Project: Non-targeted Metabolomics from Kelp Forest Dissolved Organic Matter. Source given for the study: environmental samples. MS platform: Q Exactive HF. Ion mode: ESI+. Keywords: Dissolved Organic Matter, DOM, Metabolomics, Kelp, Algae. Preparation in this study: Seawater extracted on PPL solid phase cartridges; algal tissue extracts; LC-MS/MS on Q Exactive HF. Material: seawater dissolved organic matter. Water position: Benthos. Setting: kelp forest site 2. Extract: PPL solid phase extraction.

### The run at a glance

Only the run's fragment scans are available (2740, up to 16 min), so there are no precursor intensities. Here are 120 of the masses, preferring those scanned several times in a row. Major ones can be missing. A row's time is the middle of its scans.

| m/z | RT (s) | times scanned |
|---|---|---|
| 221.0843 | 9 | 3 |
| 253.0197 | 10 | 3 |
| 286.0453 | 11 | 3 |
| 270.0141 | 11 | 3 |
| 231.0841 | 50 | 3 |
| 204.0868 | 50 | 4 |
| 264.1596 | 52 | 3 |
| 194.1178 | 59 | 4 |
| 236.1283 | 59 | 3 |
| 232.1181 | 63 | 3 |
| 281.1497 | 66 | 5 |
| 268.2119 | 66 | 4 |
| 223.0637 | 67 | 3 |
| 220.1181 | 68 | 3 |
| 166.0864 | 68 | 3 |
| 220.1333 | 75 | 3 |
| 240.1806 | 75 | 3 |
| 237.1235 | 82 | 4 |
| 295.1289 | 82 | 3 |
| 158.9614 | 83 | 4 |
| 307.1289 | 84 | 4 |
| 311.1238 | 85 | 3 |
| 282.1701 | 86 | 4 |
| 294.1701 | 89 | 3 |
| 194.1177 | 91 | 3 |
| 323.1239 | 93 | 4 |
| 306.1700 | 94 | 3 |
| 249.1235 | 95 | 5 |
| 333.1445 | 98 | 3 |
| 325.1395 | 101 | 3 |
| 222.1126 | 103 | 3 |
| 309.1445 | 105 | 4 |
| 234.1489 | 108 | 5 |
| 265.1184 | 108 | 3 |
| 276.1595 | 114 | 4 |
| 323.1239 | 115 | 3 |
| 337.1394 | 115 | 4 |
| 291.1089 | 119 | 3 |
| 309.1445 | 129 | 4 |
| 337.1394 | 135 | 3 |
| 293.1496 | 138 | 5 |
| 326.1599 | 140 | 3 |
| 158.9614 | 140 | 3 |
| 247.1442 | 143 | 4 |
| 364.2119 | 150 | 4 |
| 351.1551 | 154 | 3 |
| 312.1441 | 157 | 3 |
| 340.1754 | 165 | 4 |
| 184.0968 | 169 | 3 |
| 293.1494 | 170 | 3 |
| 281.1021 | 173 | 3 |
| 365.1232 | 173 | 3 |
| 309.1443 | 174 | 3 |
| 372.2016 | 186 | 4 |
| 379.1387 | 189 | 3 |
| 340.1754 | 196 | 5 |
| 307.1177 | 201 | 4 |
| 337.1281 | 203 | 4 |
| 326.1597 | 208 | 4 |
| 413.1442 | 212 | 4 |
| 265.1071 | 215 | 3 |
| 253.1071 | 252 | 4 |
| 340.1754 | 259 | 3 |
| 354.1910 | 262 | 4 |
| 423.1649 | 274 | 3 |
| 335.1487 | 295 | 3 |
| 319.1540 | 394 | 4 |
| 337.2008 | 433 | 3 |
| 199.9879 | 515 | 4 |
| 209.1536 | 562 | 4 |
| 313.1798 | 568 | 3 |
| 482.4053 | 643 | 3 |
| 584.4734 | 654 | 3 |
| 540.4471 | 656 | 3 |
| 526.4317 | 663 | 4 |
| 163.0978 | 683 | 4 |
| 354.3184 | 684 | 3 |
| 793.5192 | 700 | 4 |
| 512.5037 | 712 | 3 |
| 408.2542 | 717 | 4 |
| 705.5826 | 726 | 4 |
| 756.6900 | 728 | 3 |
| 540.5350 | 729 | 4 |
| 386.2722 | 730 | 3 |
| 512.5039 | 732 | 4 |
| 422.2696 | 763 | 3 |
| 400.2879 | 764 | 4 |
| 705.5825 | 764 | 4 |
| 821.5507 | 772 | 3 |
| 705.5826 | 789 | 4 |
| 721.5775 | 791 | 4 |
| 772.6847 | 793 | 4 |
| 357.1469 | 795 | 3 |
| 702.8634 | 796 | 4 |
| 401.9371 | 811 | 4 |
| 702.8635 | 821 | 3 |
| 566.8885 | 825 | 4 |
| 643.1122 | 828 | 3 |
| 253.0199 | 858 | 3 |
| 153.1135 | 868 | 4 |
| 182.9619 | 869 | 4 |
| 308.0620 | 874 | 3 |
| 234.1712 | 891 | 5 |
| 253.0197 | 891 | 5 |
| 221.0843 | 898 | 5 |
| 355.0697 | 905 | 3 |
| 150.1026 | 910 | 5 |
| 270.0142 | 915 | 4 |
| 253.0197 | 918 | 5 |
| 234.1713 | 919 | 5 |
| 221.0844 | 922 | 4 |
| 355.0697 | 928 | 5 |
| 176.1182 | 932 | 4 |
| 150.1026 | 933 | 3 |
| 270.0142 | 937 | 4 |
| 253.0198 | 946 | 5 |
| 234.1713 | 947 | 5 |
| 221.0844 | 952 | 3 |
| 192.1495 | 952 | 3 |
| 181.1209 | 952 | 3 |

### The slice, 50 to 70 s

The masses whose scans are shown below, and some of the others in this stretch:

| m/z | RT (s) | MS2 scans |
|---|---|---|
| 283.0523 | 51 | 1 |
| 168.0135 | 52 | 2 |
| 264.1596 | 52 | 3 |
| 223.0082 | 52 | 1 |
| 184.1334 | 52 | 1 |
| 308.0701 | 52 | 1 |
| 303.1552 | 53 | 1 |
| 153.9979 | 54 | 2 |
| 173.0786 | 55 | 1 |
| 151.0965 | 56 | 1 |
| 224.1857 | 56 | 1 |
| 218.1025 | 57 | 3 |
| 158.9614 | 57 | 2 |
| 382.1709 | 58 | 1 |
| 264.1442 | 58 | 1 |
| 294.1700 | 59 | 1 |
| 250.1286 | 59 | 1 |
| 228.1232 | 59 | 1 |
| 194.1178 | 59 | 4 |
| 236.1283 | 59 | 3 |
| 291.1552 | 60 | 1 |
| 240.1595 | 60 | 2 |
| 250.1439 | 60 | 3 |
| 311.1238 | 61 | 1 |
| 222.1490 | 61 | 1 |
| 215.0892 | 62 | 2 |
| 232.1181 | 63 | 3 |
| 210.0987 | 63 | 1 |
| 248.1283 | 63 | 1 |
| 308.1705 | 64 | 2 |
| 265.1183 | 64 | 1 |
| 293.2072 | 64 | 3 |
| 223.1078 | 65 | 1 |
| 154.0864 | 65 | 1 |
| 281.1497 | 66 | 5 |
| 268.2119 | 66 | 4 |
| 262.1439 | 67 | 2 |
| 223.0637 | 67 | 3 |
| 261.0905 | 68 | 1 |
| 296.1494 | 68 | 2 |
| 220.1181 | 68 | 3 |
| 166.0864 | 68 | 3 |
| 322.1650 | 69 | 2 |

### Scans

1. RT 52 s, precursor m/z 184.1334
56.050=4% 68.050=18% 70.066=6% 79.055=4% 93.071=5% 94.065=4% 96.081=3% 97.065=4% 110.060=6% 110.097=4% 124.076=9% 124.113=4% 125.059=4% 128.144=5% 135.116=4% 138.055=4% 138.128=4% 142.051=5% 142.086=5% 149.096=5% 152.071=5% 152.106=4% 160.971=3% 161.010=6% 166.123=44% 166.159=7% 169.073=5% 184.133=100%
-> The ion is C10H18NO2+.
Peaks: m/z 184.133 C10H18NO2+ (precursor); m/z 166.123 C10H16NO+ (H2O lost); m/z 149.096 C10H13O+ (H2O + NH3 lost); m/z 142.086 C7H12NO2+ (C3H6 lost); m/z 138.128 C9H16N+ (CH2O2 lost); m/z 128.144 C8H18N+ (C2O2 lost); m/z 125.059 C7H9O2+ (C3H9N lost); m/z 124.113 C8H14N+ (C2H4O2 lost); m/z 124.076 C7H10NO+ (C3H8O lost); m/z 110.097 C7H12N+ (C3H6O2 lost); m/z 110.060 C6H8NO+ (C4H10O lost); m/z 97.065 C6H9O+ (C4H9NO lost); m/z 96.081 C6H10N+ (C4H8O2 lost); m/z 94.065 C6H8N+ (C4H10O2 lost); m/z 93.071 C7H9+ (C3H9NO2 lost); m/z 79.055 C6H7+; m/z 70.066 C4H8N+; m/z 68.050 C4H6N+; m/z 56.050 C3H6N+

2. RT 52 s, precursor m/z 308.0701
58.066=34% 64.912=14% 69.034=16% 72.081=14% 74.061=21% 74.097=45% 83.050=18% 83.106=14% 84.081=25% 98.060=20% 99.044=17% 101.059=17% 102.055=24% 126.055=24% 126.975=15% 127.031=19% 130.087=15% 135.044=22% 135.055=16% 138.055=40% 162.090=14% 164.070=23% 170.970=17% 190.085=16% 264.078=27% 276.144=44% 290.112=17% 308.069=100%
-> Likely formula C13H13N3O4S ([M+H]+, ion C13H14N3O4S+). A better scan would help confirm this.
Peaks: m/z 308.069 C13H14N3O4S+ (precursor); m/z 138.055 C7H8NO2+; m/z 135.055 C7H7N2O+; m/z 135.044 C8H7O2+; m/z 126.055 C6H8NO2+; m/z 102.055 C4H8NO2+; m/z 101.059 C5H9O2+; m/z 99.044 C5H7O2+; m/z 98.060 C5H8NO+; m/z 84.081 C5H10N+; m/z 83.050 C5H7O+; m/z 74.061 C3H8NO+; m/z 69.034 C4H5O+; m/z 58.066 C3H8N+

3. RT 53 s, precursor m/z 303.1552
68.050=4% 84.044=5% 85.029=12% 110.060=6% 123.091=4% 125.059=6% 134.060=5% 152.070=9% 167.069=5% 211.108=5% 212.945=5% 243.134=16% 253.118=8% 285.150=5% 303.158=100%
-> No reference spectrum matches. No confident formula. Losses from the precursor: C2H4O2 to 243.134, C6H12O6 to 123.091. Fragments with one fitting formula: 110.060 C6H8NO+, 85.029 C4H5O2+, 84.044 C4H6NO+, 68.050 C4H6N+. Commonly read as 84.044 (glutamate or glutamine fragment), though other structures fit.

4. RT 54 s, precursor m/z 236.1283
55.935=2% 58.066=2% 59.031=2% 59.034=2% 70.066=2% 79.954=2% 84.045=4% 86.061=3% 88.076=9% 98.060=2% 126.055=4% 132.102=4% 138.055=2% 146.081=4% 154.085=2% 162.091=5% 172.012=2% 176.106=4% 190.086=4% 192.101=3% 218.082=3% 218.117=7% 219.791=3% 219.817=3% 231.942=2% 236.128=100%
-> The ion is C13H18NO3+.
Peaks: m/z 236.128 C13H18NO3+ (precursor); m/z 218.117 C13H16NO2+ (H2O lost); m/z 162.091 C10H12NO+ (C3H6O2 lost); m/z 146.081 C6H12NO3+ (C7H6 lost); m/z 138.055 C7H8NO2+ (C6H10O lost); m/z 132.102 C6H14NO2+; m/z 126.055 C6H8NO2+; m/z 98.060 C5H8NO+; m/z 88.076 C4H10NO+; m/z 86.061 C4H8NO+; m/z 84.045 C4H6NO+; m/z 70.066 C4H8N+; m/z 58.066 C3H8N+

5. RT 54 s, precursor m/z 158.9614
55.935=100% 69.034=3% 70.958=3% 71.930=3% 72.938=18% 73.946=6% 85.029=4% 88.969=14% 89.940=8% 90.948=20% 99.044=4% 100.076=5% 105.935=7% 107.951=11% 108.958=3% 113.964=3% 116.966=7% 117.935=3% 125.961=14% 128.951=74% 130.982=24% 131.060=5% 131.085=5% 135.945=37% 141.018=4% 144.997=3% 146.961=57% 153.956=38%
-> Reads as salt cluster ion.

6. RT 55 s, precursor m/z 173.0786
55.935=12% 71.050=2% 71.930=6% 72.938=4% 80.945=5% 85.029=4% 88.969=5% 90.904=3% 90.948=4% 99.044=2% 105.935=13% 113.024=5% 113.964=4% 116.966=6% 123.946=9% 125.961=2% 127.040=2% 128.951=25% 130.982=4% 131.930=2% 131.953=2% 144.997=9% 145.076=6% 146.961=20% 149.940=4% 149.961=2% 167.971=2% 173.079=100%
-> The ion is C6H14NaO4+. Another ion of the same compound would help confirm this.

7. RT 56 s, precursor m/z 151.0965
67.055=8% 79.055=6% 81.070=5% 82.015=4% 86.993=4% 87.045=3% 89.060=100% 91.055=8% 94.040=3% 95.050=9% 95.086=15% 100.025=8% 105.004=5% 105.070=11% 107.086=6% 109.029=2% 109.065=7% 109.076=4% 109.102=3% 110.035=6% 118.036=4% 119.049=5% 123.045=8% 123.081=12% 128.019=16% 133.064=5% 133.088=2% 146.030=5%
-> Likely Triethylene glycol, OCCOCCOCCO (C6H14O4, [M+H]+).
Peaks: m/z 89.060 C4H9O2+ (piece *CCOCCO); m/z 79.055 C6H7+; m/z 67.055 C5H7+
Candidates for C6H14O4 [M+H]+, with the chance of each: 0.71 Triethylene glycol, OCCOCCOCCO; 0.29 not listed

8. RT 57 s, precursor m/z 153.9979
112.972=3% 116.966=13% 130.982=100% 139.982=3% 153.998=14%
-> Reads as inorganic or metal-containing ion.

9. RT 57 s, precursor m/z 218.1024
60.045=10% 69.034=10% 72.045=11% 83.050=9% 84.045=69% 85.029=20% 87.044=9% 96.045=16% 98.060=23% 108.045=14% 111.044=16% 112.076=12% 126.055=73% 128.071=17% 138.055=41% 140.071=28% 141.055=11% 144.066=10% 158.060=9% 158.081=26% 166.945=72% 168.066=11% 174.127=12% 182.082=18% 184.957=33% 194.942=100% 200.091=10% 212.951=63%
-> The ion is C9H16NO5+.
Peaks: m/z 182.082 C9H12NO3+ (2 H2O lost); m/z 168.066 C8H10NO3+; m/z 158.081 C7H12NO3+ (C2H4O2 lost); m/z 144.066 C6H10NO3+ (C3H6O2 lost); m/z 141.055 C7H9O3+ (C2H7NO2 lost); m/z 140.071 C7H10NO2+ (C2H6O3 lost); m/z 138.055 C7H8NO2+; m/z 128.071 C6H10NO2+ (C3H6O3 lost); m/z 126.055 C6H8NO2+ (C3H8O3 lost); m/z 112.076 C6H10NO+; m/z 111.044 C6H7O2+; m/z 108.045 C6H6NO+; m/z 98.060 C5H8NO+; m/z 96.045 C5H6NO+; m/z 87.044 C4H7O2+; m/z 85.029 C4H5O2+; m/z 84.045 C4H6NO+; m/z 83.050 C5H7O+; m/z 72.045 C3H6NO+; m/z 69.034 C4H5O+; m/z 60.045 C2H6NO+

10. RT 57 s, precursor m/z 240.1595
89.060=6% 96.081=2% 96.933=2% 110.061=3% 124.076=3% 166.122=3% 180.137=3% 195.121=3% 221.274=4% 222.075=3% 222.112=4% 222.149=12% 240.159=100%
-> The ion is C13H22NO3+.
Peaks: m/z 240.159 C13H22NO3+ (precursor); m/z 222.149 C13H20NO2+ (H2O lost); m/z 124.076 C7H10NO+; m/z 110.061 C6H8NO+; m/z 96.081 C6H10N+

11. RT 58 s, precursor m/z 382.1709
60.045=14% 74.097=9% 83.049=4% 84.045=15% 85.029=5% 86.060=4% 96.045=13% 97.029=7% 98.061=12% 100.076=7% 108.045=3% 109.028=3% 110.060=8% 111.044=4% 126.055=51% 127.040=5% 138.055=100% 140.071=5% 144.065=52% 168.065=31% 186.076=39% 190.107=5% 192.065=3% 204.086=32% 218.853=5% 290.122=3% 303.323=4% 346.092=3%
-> Likely formula C15H27NO10 ([M+H]+, ion C15H28NO10+). Likely class: Organooxygen compounds.
Peaks: m/z 204.086 C8H14NO5+; m/z 190.107 C8H16NO4+; m/z 186.076 C8H12NO4+; m/z 168.065 C8H10NO3+; m/z 144.065 C6H10NO3+; m/z 140.071 C7H10NO2+; m/z 138.055 C7H8NO2+; m/z 127.040 C6H7O3+; m/z 126.055 C6H8NO2+; m/z 111.044 C6H7O2+; m/z 110.060 C6H8NO+; m/z 100.076 C5H10NO+; m/z 98.061 C5H8NO+; m/z 97.029 C5H5O2+; m/z 96.045 C5H6NO+; m/z 85.029 C4H5O2+; m/z 84.045 C4H6NO+; m/z 74.097 C4H12N+; m/z 60.045 C2H6NO+

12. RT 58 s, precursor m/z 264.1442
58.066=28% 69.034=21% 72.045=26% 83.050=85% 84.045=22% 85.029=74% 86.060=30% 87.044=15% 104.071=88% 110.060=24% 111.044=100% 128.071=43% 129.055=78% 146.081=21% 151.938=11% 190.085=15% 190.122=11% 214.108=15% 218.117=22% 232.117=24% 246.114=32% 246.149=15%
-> The ion is C11H22NO6+.
Peaks: m/z 214.108 C10H16NO4+; m/z 146.081 C6H12NO3+; m/z 129.055 C6H9O3+; m/z 128.071 C6H10NO2+; m/z 111.044 C6H7O2+; m/z 110.060 C6H8NO+; m/z 104.071 C4H10NO2+; m/z 87.044 C4H7O2+; m/z 86.060 C4H8NO+; m/z 85.029 C4H5O2+; m/z 84.045 C4H6NO+; m/z 83.050 C5H7O+; m/z 72.045 C3H6NO+; m/z 69.034 C4H5O+; m/z 58.066 C3H8N+

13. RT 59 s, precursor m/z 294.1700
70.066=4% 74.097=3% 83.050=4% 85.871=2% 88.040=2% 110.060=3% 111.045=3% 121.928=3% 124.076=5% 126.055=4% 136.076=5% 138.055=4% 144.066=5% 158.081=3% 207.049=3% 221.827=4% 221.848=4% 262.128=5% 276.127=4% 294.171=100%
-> Tentative composition C16H24NO4+. A better scan would help confirm this.
Peaks: m/z 294.171 C16H24NO4+ (precursor); m/z 158.081 C7H12NO3+; m/z 144.066 C6H10NO3+; m/z 138.055 C7H8NO2+; m/z 136.076 C8H10NO+; m/z 126.055 C6H8NO2+; m/z 124.076 C7H10NO+; m/z 111.045 C6H7O2+; m/z 110.060 C6H8NO+; m/z 88.040 C3H6NO2+; m/z 83.050 C5H7O+; m/z 74.097 C4H12N+; m/z 70.066 C4H8N+

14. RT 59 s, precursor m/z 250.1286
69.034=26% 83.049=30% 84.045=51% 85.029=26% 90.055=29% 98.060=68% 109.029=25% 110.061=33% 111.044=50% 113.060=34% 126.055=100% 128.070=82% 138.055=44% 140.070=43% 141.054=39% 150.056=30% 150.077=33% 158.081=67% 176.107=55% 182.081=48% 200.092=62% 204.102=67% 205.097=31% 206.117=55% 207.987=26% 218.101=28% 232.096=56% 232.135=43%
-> Likely formula C10H19NO6 ([M+H]+, ion C10H20NO6+). Likely class: Organooxygen compounds.
Peaks: m/z 200.092 C9H14NO4+; m/z 182.081 C9H12NO3+; m/z 158.081 C7H12NO3+ (C3H8O3 lost); m/z 150.077 C5H12NO4+; m/z 150.056 C8H8NO2+; m/z 141.054 C7H9O3+; m/z 138.055 C7H8NO2+; m/z 128.070 C6H10NO2+; m/z 126.055 C6H8NO2+; m/z 113.060 C6H9O2+; m/z 111.044 C6H7O2+; m/z 110.061 C6H8NO+; m/z 109.029 C6H5O2+; m/z 98.060 C5H8NO+; m/z 90.055 C3H8NO2+; m/z 85.029 C4H5O2+; m/z 84.045 C4H6NO+; m/z 83.049 C5H7O+; m/z 69.034 C4H5O+

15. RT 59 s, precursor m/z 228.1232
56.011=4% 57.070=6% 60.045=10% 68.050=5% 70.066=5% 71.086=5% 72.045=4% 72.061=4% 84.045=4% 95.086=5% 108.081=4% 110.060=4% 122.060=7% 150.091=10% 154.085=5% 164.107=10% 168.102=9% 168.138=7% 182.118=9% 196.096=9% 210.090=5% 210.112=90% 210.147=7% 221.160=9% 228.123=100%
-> The ion is C11H18NO4+.
Peaks: m/z 228.123 C11H18NO4+ (precursor); m/z 210.112 C11H16NO3+ (H2O lost); m/z 196.096 C10H14NO3+ (CH4O lost); m/z 182.118 C10H16NO2+ (CH2O2 lost); m/z 168.102 C9H14NO2+ (C2H4O2 lost); m/z 164.107 C10H14NO+ (CH2O2 + H2O lost); m/z 150.091 C9H12NO+ (C2H6O3 lost); m/z 122.060 C7H8NO+; m/z 110.060 C6H8NO+; m/z 108.081 C7H10N+; m/z 95.086 C7H11+; m/z 84.045 C4H6NO+; m/z 72.045 C3H6NO+; m/z 71.086 C5H11+; m/z 70.066 C4H8N+; m/z 68.050 C4H6N+; m/z 60.045 C2H6NO+; m/z 57.070 C4H9+

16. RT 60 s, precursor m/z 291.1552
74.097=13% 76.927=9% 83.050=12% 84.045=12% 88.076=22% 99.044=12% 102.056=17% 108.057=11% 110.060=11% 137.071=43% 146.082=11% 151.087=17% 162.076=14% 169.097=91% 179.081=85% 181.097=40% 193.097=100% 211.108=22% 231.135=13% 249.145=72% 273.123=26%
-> Likely formula C12H22N2O6 ([M+H]+, ion C12H23N2O6+).
Peaks: m/z 249.145 C10H21N2O5+ (C2H2O lost); m/z 231.135 C10H19N2O4+ (C2H4O2 lost); m/z 211.108 C10H15N2O3+; m/z 193.097 C10H13N2O2+; m/z 181.097 C9H13N2O2+; m/z 179.081 C9H11N2O2+; m/z 169.097 C8H13N2O2+; m/z 162.076 C6H12NO4+; m/z 151.087 C8H11N2O+; m/z 146.082 C6H12NO3+; m/z 137.071 C7H9N2O+; m/z 110.060 C6H8NO+; m/z 108.057 C7H8O+•; m/z 102.056 C4H8NO2+; m/z 99.044 C5H7O2+; m/z 88.076 C4H10NO+; m/z 84.045 C4H6NO+; m/z 83.050 C5H7O+; m/z 74.097 C4H12N+

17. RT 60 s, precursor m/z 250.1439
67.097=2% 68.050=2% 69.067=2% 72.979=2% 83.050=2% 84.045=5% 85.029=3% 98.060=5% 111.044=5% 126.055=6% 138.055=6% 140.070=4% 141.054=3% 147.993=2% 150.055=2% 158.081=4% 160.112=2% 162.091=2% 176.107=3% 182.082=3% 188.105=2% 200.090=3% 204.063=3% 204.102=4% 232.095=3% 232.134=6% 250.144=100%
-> The ion is C14H20NO3+.
Peaks: m/z 250.144 C14H20NO3+ (precursor); m/z 232.134 C14H18NO2+ (H2O lost); m/z 204.102 C12H14NO2+ (C2H6O lost); m/z 182.082 C9H12NO3+ (C5H8 lost); m/z 176.107 C11H14NO+ (C3H6O2 lost); m/z 162.091 C10H12NO+ (C4H8O2 lost); m/z 160.112 C11H14N+ (C3H6O3 lost); m/z 150.055 C8H8NO2+; m/z 141.054 C7H9O3+; m/z 140.070 C7H10NO2+; m/z 138.055 C7H8NO2+; m/z 126.055 C6H8NO2+; m/z 111.044 C6H7O2+; m/z 98.060 C5H8NO+; m/z 85.029 C4H5O2+; m/z 84.045 C4H6NO+; m/z 83.050 C5H7O+; m/z 68.050 C4H6N+

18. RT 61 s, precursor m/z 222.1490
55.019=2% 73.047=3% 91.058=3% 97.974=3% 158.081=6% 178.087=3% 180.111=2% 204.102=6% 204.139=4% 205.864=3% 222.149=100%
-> Tentative composition C13H20NO2+.

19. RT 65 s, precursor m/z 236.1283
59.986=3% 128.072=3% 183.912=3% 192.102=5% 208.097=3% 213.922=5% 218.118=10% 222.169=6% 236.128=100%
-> Tentative composition C13H18NO3+.

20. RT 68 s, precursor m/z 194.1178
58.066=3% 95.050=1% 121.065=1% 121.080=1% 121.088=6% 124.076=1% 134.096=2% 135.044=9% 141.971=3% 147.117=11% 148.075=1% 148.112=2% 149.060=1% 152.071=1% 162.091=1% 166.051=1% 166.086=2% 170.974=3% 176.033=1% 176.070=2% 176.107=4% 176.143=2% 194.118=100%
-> The ion is C11H16NO2+.
Peaks: m/z 194.118 C11H16NO2+ (precursor); m/z 176.107 C11H14NO+ (H2O lost); m/z 166.086 C9H12NO2+ (C2H4 lost); m/z 162.091 C10H12NO+ (CH4O lost); m/z 152.071 C8H10NO2+ (C3H6 lost); m/z 149.060 C9H9O2+ (C2H7N lost); m/z 148.112 C10H14N+ (CH2O2 lost); m/z 148.075 C9H10NO+ (C2H6O lost); m/z 135.044 C8H7O2+ (C3H9N lost); m/z 134.096 C9H12N+ (C2H4O2 lost); m/z 124.076 C7H10NO+ (C4H6O lost); m/z 121.088 C8H11N+•; m/z 121.065 C8H9O+ (C3H7NO lost); m/z 95.050 C6H7O+ (C5H9NO lost); m/z 58.066 C3H8N+

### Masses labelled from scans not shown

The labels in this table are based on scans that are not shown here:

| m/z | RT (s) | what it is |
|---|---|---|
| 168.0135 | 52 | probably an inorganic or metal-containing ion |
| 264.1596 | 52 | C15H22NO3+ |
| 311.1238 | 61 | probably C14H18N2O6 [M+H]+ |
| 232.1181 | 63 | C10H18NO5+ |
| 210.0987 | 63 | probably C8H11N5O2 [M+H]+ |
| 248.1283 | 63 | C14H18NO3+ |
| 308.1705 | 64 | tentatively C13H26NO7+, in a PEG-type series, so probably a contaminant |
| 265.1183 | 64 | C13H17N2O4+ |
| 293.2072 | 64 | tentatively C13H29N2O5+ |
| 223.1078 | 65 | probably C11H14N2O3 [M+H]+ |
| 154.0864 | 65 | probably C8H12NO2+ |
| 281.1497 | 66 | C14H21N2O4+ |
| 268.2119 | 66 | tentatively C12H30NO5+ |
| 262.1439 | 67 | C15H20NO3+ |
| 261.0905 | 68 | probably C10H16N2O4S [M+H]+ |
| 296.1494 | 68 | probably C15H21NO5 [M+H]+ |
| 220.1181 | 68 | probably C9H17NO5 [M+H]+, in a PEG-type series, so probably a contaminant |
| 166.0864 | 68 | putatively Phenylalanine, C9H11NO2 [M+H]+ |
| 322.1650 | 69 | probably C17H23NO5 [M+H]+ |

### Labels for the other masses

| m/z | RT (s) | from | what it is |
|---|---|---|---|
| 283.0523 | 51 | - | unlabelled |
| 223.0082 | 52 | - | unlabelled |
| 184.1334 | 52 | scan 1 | C10H18NO2+ |
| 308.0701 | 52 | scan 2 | probably C13H13N3O4S [M+H]+ |
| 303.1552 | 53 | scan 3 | unlabelled |
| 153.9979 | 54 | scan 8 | probably an inorganic or metal-containing ion |
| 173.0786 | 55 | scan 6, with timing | probably [M+Na]+ of the molecule that gives 151.0965 (likely Triethylene glycol), usually a lab contaminant |
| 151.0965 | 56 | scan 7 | likely Triethylene glycol, C6H14O4 [M+H]+, usually a lab contaminant |
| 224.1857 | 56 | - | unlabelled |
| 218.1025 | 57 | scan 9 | C9H16NO5+ |
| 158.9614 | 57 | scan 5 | probably a salt cluster ion |
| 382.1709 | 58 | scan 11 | probably C15H27NO10 [M+H]+ |
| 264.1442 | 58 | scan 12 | C11H22NO6+, in a PEG-type series, so probably a contaminant |
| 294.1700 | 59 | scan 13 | tentatively C16H24NO4+ |
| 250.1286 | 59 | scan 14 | probably C10H19NO6 [M+H]+ |
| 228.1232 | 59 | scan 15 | C11H18NO4+ |
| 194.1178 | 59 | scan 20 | C11H16NO2+ |
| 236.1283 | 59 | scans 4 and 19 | C13H18NO3+ |
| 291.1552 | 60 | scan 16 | probably C12H22N2O6 [M+H]+ |
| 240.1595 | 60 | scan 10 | C13H22NO3+ |
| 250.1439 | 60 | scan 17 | C14H20NO3+ |
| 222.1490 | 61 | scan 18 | tentatively C13H20NO2+ |
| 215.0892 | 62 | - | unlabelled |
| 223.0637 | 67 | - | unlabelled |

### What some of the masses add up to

- At 56 s, 2 masses probably come from one molecule, likely Triethylene glycol (C6H14O4), usually a lab contaminant: 151.0965 [M+H]+ and 173.0786 [M+Na]+.